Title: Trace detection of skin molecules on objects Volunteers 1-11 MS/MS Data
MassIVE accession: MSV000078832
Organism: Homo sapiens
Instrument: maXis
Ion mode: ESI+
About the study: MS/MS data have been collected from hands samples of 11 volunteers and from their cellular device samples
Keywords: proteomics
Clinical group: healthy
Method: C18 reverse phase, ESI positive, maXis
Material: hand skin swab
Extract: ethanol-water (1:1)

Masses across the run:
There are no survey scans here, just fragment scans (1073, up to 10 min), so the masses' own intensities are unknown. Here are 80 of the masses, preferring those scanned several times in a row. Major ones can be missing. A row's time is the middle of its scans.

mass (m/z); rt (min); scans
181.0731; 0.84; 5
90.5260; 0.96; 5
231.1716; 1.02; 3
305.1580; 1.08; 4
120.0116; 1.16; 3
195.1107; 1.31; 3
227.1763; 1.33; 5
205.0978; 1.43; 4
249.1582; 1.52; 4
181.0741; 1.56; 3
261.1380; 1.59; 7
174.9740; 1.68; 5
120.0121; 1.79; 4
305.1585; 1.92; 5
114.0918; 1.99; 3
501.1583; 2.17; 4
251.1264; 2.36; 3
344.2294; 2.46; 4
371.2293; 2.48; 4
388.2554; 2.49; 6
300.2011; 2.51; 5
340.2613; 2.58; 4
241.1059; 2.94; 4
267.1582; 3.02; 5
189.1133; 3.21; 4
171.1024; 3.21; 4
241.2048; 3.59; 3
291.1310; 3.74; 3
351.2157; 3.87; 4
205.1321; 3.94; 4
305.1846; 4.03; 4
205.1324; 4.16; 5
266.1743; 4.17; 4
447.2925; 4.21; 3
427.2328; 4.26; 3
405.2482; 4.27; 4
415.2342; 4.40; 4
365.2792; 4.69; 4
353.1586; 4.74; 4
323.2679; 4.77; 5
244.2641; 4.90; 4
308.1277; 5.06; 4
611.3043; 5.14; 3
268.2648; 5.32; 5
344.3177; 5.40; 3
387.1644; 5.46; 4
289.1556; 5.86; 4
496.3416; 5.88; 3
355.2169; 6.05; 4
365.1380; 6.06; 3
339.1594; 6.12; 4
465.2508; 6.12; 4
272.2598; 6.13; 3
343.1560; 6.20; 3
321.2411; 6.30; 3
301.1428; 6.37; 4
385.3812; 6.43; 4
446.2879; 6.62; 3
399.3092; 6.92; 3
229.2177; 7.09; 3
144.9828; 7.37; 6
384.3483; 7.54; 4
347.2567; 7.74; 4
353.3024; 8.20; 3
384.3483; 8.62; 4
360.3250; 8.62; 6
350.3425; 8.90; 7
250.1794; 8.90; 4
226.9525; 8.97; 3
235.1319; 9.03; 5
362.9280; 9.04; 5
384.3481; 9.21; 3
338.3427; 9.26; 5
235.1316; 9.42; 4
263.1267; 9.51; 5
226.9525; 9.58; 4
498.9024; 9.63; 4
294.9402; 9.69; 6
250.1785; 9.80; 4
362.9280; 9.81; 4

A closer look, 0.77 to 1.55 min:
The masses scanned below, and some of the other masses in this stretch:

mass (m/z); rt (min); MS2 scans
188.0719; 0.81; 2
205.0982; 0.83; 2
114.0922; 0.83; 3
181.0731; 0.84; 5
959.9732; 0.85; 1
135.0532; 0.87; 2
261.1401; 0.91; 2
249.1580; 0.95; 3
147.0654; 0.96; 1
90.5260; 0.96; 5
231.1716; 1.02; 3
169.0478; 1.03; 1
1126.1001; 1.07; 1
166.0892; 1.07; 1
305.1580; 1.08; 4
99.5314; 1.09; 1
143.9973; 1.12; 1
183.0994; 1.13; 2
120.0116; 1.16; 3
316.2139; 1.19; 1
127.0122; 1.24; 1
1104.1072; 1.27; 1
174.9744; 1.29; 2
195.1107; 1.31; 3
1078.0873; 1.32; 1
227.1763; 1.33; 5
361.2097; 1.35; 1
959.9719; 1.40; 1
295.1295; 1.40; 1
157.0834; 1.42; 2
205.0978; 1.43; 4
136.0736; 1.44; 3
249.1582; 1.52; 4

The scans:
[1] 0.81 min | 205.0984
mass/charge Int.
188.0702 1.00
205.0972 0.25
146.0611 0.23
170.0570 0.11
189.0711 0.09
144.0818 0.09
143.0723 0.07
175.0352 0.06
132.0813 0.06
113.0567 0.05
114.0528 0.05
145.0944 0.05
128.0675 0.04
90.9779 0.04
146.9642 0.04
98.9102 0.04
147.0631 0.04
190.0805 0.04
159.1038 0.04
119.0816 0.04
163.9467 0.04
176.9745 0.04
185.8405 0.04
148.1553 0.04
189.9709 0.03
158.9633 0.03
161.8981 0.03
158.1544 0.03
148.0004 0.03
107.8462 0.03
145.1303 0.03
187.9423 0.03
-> [M+H]+ of C11H12N2O2, probably Tryptophan, NC(Cc1c[nH]c2ccccc12)C(=O)O. This scan alone may not settle the call. Confidence 0.79.
Possible structures for C11H12N2O2 [M+H]+ (probability):
Tryptophan, NC(Cc1c[nH]c2ccccc12)C(=O)O: 0.79
other: 0.21
Annotated peaks:
132.0813 C9H10N+ (loss of C2H3NO2)
144.0818 C10H10N+ (loss of CH3NO2)
146.0611 C9H8NO+ (loss of C2H5NO)
188.0702 C11H10NO2+ (loss of NH3)
205.0972 precursor

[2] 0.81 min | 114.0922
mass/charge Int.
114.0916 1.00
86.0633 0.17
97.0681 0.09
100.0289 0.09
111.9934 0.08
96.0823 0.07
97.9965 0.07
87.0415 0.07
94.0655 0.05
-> The ion is C6H12NO+.

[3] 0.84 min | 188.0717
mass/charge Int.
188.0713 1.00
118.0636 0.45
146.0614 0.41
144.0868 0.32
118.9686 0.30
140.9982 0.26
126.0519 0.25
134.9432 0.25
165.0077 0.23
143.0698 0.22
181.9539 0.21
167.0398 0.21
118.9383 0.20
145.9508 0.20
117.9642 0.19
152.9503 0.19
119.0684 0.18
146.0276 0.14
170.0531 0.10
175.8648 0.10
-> Comes out with scan 1, and together they fit one molecule, C11H12N2O2, as [M+H]+ there and [M+H-NH3]+ here. So this ion is probably C11H10NO2+.

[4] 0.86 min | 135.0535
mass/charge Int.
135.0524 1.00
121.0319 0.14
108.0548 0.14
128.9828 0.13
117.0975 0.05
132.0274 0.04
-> Best ion formula, uncertain: C5H8N2NaO+. This ion alone may not settle the call.

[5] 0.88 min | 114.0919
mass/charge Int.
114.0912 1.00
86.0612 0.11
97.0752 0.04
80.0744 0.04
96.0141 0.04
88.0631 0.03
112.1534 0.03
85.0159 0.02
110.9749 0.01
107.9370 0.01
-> Best ion formula, uncertain: C6H12NO+.

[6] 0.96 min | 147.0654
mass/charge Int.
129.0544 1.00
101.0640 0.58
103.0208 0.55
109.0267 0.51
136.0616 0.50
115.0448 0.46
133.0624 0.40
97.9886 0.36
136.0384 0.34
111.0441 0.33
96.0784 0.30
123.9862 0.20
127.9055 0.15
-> Losses from the precursor: H2O to 129.0544, 2 H2O to 111.0441.

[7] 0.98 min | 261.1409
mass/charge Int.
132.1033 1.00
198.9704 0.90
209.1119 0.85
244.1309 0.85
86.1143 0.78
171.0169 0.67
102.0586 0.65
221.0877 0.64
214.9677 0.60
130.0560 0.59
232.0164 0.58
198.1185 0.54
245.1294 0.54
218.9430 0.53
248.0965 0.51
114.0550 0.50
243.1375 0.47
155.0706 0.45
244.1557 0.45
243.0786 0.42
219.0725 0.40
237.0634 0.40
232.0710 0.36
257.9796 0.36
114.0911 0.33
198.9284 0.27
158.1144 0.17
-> Not annotated.

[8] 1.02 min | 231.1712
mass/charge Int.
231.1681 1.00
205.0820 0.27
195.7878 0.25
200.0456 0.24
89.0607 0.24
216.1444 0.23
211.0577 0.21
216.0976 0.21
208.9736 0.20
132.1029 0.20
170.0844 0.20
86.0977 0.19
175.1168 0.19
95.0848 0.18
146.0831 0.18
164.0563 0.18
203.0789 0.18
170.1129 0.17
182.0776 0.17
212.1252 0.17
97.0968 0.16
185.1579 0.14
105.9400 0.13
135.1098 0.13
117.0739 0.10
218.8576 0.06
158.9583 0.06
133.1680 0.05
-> Small ions: 132.1029 C6H14NO2+, 95.0848 C7H11+, 89.0607 C4H9O2+. Possible markers: 89.0607 (polyethylene glycol unit).

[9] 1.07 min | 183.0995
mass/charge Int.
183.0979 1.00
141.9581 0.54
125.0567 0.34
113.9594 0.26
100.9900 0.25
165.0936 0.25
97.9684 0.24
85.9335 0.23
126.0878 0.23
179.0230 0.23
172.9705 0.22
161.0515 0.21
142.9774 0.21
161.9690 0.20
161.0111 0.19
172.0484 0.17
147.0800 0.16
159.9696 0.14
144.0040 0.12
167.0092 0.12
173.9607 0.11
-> Best ion formula, uncertain: C6H11N6O+. This spectrum alone may not be enough to confirm it. Much of the strong signal is not assigned to this ion.

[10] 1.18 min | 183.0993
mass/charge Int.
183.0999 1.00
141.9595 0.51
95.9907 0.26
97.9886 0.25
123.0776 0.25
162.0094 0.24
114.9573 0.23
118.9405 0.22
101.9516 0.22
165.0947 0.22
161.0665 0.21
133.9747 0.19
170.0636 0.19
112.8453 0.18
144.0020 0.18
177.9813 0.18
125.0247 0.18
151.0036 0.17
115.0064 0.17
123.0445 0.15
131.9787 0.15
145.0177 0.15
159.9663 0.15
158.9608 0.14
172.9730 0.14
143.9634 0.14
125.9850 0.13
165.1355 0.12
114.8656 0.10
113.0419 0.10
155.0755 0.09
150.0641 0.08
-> Losses from the precursor: C2H4O2 to 123.0776. Small ions: 123.0445 C7H7O2+.

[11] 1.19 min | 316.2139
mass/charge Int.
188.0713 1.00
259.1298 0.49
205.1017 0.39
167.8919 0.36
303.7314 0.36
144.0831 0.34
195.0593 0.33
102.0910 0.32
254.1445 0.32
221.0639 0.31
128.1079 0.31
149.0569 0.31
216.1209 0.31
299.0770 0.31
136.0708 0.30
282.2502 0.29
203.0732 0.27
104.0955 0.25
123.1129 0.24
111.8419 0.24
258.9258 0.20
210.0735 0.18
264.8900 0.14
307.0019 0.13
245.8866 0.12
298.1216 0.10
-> Best ion formula, uncertain: C16H30NO5+. This spectrum alone may not be enough to confirm it. Much of the strong signal is not assigned to this ion.

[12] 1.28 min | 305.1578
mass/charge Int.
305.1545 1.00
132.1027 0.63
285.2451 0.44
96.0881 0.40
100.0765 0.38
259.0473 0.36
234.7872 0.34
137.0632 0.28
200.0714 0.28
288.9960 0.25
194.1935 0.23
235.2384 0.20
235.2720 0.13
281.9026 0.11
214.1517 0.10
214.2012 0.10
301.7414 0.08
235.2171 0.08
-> Small ions: 132.1027 C6H14NO2+, 100.0765 C5H10NO+.

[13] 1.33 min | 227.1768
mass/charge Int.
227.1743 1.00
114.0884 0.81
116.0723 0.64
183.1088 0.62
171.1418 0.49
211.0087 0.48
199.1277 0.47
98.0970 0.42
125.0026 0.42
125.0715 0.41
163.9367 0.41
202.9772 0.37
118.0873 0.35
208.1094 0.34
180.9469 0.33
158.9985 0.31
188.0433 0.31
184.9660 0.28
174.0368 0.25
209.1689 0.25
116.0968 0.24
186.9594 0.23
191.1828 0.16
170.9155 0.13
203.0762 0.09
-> Best ion formula, uncertain: C12H23N2O2+. This scan alone may not settle the call. Much of the strong signal is not assigned to this ion.

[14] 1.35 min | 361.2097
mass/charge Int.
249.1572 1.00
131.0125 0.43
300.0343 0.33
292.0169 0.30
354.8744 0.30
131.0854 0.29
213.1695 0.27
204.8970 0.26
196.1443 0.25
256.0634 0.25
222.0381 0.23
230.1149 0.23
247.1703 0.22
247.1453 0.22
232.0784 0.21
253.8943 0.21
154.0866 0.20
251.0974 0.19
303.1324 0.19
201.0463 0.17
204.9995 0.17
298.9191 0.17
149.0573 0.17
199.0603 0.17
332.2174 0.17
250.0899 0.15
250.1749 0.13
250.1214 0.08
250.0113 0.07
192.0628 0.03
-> Small ions: 154.0866 C8H12NO2+, 131.0854 C10H11+.

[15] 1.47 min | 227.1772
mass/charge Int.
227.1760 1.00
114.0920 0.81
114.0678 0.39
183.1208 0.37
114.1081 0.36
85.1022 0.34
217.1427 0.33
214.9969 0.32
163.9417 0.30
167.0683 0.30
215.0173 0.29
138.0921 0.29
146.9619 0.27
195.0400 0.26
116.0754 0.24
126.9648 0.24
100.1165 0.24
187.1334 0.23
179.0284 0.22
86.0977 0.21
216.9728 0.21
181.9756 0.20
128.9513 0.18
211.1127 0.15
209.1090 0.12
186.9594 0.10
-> Best ion formula, uncertain: C12H23N2O2+. Much of the strong signal is not assigned to this ion.

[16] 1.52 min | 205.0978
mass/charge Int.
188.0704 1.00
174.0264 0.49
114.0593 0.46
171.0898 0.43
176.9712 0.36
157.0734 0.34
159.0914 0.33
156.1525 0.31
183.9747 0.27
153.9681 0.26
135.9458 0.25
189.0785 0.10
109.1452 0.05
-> Losses from the precursor: NH3 to 188.0704, CH2O2 to 159.0914. Small ions: 159.0914 C10H11N2+. Possible markers: 159.0914 (tryptophan immonium).

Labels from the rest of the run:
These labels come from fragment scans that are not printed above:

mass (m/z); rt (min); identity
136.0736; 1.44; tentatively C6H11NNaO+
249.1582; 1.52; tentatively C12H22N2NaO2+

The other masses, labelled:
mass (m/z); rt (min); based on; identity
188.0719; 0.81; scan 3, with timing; probably [M+H-NH3]+ of the molecule that gives 205.0982 (likely Tryptophan)
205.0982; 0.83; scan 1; likely Tryptophan, C11H12N2O2 [M+H]+
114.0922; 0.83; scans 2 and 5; probably C6H12NO+
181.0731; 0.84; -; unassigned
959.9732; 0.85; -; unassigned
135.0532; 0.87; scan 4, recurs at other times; tentatively C5H8N2NaO+ (perhaps background, or a peak's tail)
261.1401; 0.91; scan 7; unassigned
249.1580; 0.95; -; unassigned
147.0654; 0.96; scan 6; unassigned
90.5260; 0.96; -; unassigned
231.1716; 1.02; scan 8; unassigned
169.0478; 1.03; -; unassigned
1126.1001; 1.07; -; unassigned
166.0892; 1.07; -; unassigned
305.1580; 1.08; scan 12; unassigned
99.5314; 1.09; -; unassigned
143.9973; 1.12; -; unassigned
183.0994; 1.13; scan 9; tentatively C6H11N6O+ (the spectrum may be mixed)
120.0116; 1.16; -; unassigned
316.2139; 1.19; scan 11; tentatively C16H30NO5+ (the spectrum may be mixed)
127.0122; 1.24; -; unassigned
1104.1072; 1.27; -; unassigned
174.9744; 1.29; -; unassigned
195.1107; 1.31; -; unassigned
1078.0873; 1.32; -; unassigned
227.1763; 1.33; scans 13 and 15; tentatively C12H23N2O2+ (the spectrum may be mixed)
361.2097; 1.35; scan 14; unassigned
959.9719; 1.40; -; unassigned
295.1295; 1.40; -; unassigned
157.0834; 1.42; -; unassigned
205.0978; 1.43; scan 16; unassigned

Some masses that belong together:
- At 0.83 min, 2 masses probably come from one molecule, likely Tryptophan (C11H12N2O2): 205.0982 [M+H]+ and 188.0719 [M+H-NH3]+.